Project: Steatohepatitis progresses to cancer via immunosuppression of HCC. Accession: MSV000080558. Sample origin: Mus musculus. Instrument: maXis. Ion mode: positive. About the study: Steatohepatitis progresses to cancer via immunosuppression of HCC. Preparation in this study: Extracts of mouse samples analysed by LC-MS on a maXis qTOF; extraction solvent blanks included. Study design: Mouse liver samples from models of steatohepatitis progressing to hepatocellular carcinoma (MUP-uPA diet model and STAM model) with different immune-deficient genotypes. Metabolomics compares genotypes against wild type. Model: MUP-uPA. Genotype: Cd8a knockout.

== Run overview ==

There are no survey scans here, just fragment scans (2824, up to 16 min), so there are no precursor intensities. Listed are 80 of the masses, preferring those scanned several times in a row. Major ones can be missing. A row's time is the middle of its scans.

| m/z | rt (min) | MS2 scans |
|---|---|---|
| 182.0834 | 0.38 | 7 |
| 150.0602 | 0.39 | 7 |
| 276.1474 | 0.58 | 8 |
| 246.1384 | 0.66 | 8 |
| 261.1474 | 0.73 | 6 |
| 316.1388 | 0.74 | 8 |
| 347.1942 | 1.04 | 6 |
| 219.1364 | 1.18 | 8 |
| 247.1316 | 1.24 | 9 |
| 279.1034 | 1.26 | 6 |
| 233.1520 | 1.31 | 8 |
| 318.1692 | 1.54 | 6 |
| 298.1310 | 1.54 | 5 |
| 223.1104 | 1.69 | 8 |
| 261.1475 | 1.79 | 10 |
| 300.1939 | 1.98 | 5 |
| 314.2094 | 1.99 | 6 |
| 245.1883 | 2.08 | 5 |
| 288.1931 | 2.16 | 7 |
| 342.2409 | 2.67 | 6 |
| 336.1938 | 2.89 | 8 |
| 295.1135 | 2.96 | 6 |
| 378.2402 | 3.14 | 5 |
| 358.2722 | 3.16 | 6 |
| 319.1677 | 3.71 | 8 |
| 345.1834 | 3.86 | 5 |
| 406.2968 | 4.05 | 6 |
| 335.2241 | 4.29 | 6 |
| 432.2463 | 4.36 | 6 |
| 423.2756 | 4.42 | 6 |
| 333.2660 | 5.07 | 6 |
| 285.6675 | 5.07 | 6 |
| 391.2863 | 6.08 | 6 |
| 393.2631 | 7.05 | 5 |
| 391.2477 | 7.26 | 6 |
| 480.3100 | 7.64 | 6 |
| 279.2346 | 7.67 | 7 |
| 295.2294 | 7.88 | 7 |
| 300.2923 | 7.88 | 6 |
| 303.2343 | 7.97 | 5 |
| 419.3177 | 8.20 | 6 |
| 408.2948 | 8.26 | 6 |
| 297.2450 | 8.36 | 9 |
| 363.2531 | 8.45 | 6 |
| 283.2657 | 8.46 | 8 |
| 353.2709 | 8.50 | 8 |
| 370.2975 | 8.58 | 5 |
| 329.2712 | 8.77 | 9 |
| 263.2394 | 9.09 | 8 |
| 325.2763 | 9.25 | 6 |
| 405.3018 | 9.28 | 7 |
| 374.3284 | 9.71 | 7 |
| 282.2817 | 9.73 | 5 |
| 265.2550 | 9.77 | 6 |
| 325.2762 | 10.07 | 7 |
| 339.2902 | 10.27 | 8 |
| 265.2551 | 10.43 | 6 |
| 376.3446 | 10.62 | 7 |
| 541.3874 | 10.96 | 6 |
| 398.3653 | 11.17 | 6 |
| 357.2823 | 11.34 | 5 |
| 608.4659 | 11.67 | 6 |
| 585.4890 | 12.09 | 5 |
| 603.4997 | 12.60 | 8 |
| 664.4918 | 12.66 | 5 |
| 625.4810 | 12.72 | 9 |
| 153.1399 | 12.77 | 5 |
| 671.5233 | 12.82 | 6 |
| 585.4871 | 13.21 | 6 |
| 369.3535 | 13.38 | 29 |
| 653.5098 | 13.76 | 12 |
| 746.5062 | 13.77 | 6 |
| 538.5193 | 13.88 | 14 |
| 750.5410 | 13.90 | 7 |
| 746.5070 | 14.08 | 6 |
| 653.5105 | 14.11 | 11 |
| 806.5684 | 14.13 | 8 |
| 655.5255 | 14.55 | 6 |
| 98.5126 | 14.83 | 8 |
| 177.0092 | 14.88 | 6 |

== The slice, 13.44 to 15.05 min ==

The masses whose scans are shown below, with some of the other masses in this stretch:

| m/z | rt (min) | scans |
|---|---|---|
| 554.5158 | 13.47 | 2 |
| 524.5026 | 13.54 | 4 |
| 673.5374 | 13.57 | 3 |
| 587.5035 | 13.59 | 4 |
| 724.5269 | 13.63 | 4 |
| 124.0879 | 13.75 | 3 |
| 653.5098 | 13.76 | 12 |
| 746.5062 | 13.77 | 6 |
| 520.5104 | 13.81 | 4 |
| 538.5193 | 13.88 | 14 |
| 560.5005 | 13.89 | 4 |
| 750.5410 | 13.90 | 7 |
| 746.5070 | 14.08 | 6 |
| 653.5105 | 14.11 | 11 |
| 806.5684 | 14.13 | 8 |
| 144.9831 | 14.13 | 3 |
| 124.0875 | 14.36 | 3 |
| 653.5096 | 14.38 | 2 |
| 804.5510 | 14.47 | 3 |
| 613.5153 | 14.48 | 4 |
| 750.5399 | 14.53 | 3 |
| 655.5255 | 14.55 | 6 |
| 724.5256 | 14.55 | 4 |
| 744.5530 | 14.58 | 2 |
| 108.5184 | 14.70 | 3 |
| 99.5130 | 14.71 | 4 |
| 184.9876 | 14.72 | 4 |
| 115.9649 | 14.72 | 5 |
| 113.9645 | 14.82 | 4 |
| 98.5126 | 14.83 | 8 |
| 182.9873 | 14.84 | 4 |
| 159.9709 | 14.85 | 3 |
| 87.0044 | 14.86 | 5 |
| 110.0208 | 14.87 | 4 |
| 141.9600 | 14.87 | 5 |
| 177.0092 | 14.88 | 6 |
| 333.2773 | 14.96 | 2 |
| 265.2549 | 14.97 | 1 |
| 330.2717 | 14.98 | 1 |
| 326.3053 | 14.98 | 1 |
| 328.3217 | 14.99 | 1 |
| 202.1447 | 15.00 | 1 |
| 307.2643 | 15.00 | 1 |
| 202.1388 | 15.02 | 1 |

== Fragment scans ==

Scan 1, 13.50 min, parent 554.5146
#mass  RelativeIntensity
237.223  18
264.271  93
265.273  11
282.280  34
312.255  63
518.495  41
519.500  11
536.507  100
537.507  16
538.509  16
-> Ion C34H68NO4+, likely [M+H]+ of C34H67NO4; structure open. Confidence 0.94. Class: Sphingolipids.
Peak formulas, by exact mass: 536.507 C34H66NO3+ (loss of H2O); 518.495 C34H64NO2+ (loss of 2 H2O); 312.255 C18H34NO3+; 282.280 C18H36NO+; 264.271 C18H34N+; 237.223 C16H29O+

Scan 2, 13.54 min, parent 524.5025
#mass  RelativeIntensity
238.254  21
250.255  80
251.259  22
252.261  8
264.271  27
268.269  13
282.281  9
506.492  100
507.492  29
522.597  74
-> Ion C33H66NO3+, likely [M+H]+ of C33H65NO3; structure open. Confidence 0.97. Class: Sphingolipids.
Peak formulas, by exact mass: 506.492 C33H64NO2+ (loss of H2O); 282.281 C18H36NO+; 264.271 C18H34N+; 250.255 C17H32N+; 238.254 C16H32N+

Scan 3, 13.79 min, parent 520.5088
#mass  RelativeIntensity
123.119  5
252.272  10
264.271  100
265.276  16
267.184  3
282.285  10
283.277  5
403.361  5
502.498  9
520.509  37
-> Composition C34H66NO2+; not identified further. Confidence 1.00. Class: Sphingolipids.
Peak formulas, by exact mass: 520.509 C34H66NO2+ precursor; 502.498 C34H64NO+ (loss of H2O); 264.271 C18H34N+; 252.272 C17H34N+; 123.119 C9H15+

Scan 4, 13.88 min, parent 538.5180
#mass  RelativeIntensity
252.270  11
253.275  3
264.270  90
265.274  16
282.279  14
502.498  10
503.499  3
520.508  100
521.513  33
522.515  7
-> C34H67NO3, seen as [M+H]+: Cer 18:1;O2/16:0.
Peak formulas, by exact mass: 520.508 C34H66NO2+ (loss of H2O); 502.498 C34H64NO+ (loss of 2 H2O); 282.279 C18H36NO+; 264.270 C18H34N+; 252.270 C17H34N+

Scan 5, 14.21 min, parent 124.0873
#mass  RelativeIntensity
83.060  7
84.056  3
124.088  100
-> Composition C6H10N3+; not identified further. Confidence 1.00.
Peak formulas, by exact mass: 124.088 C6H10N3+ precursor; 84.056 C3H6N3+ (loss of C3H4); 83.060 C4H7N2+ (loss of C2H3N)

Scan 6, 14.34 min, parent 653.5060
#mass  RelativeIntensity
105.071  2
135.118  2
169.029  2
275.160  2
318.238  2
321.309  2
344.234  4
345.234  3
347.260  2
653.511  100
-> By mass alone: 135.118 C10H15+, 105.071 C8H9+. Formula: undetermined. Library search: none.

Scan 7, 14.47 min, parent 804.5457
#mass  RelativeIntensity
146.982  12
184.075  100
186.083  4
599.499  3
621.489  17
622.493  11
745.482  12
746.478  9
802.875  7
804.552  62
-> Composition C44H80NNaO8P+; not identified further. Confidence 0.98.
Peak formulas, by exact mass: 804.552 C44H80NNaO8P+ precursor; 746.478 C40H70NNaO8P+ (loss of C4H10); 745.482 C41H71NaO8P+ (loss of C3H9N); 146.982 C2H5NaO4P+

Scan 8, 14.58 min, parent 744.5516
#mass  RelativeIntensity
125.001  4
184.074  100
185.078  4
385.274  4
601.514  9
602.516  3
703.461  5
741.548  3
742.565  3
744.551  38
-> Ion C41H79NO8P+, likely [M+H]+ of C41H78NO8P; structure open. Confidence 0.96. Class: Glycerophospholipids.
Peak formulas, by exact mass: 744.551 C41H79NO8P+ precursor; 184.074 C5H15NO4P+; 125.001 C2H6O4P+

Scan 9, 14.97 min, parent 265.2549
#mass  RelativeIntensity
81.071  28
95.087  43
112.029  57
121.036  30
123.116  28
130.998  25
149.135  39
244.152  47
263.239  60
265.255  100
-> Ion formula probably C18H33O+. Possibly formed in the source. Much of the strong signal is not assigned to this ion.

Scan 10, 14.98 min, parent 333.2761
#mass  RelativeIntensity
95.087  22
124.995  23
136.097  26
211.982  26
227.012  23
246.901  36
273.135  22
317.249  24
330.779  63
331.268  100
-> Ion formula probably C20H38NaO2+. Another ion of the same compound would help confirm this. Much of the strong signal is not assigned to this ion.

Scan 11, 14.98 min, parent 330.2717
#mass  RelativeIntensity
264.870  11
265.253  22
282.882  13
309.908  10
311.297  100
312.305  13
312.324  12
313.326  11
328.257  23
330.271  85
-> Formula: undetermined. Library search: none.

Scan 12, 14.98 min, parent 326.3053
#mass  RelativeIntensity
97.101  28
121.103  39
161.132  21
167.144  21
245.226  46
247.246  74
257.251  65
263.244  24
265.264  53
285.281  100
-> Ion formula probably C20H40NO2+. Confidence 0.57.
Peak formulas, by exact mass: 285.281 C18H37O2+ (loss of C2H3N); 257.251 C16H33O2+ (loss of C4H7N); 247.246 C18H31+; 245.226 C18H29+; 167.144 C11H19O+ (loss of C9H21NO); 161.132 C12H17+; 121.103 C9H13+; 97.101 C7H13+

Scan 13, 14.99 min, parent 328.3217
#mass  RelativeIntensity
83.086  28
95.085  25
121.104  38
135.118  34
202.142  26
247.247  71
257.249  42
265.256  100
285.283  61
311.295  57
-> A weak lead: FA 18:1 ethyl ester, C20H38O2, [M+NH4]+. Confidence 0.58.
Peak formulas, by exact mass: 311.295 C20H39O2+ (loss of NH3); 285.283 C18H37O2+ (loss of C2H5N); 265.256 C18H33O+; 257.249 C16H33O2+ (loss of C4H9N); 135.118 C10H15+; 95.085 C7H11+; 83.086 C6H11+

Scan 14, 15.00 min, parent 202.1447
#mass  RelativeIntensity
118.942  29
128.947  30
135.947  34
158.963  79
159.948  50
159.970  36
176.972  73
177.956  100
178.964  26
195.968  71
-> Ion formula probably C10H20NO3+. This spectrum alone may not be enough to confirm it. Much of the strong signal is not assigned to this ion.

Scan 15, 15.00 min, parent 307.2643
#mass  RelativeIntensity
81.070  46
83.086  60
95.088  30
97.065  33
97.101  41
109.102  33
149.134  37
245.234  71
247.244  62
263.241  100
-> Composition C20H35O2+; not identified further. Confidence 0.91.
Peak formulas, by exact mass: 263.241 C18H31O+ (loss of C2H4O); 247.244 C18H31+ (loss of C2H4O2); 149.134 C11H17+ (loss of C9H18O2); 109.102 C8H13+ (loss of C12H22O2); 97.101 C7H13+; 97.065 C6H9O+; 95.088 C7H11+; 83.086 C6H11+; 81.070 C6H9+

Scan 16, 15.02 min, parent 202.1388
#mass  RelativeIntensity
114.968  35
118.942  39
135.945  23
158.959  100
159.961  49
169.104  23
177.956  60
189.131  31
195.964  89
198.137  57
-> Formula: undetermined. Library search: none.

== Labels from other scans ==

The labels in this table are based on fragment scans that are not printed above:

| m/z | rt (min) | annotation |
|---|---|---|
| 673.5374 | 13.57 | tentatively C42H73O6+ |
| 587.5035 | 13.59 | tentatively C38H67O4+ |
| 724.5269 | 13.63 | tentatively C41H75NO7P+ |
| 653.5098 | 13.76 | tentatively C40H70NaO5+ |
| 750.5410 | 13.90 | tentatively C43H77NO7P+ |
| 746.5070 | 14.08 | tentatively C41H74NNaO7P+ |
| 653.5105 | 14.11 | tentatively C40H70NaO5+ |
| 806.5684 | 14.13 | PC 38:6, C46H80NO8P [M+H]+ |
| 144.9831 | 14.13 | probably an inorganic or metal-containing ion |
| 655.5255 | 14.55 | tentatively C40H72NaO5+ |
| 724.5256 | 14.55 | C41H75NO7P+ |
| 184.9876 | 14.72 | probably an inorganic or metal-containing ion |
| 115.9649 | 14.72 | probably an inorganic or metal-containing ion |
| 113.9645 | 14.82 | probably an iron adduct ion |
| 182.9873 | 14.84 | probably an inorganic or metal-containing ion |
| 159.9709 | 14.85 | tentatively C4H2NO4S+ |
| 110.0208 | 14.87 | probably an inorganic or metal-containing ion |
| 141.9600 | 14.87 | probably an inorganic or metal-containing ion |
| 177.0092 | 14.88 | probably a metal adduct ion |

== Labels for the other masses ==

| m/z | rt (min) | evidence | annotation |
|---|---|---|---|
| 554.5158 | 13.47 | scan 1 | probably C34H67NO4 [M+H]+ |
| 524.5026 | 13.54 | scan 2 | probably C33H65NO3 [M+H]+ |
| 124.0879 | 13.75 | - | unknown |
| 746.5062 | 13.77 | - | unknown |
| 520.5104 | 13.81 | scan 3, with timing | probably [M+H-H2O]+ of the molecule that gives 538.5193 (putatively Cer 18:1;O2/16:0) |
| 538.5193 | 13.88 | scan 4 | putatively Cer 18:1;O2/16:0, C34H67NO3 [M+H]+ |
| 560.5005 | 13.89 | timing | probably [M+Na]+ of the molecule that gives 538.5193 (putatively Cer 18:1;O2/16:0) |
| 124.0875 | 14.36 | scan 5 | C6H10N3+ |
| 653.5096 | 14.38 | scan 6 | unknown |
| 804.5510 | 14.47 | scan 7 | C44H80NNaO8P+ |
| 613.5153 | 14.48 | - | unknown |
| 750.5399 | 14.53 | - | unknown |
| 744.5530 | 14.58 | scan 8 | probably C41H78NO8P [M+H]+ |
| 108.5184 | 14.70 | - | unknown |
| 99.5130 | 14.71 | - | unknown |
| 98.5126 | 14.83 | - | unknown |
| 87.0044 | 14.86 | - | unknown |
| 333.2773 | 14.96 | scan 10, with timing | probably [M+Na]+ of the molecule that gives 328.3217 (tentatively FA 18:1 ethyl ester) |
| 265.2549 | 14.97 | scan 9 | tentatively C18H33O+ (the spectrum may be mixed) |
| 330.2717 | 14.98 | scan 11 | unknown |
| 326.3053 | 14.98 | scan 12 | tentatively C20H40NO2+ |
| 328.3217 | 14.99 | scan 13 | tentatively FA 18:1 ethyl ester, C20H38O2 [M+NH4]+ |
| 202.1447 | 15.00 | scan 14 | tentatively C10H20NO3+ (the spectrum may be mixed) |
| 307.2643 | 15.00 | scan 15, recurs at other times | C20H35O2+ (perhaps background, or a peak's tail) |
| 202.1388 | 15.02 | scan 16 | unknown |

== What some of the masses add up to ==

- At 13.88 min, 3 masses probably come from one molecule, putatively Cer 18:1;O2/16:0 (C34H67NO3): 538.5193 [M+H]+, 560.5005 [M+Na]+ and 520.5104 [M+H-H2O]+.
- At 14.99 min, 2 masses probably come from one molecule, tentatively FA 18:1 ethyl ester (C20H38O2): 328.3217 [M+NH4]+ and 333.2773 [M+Na]+.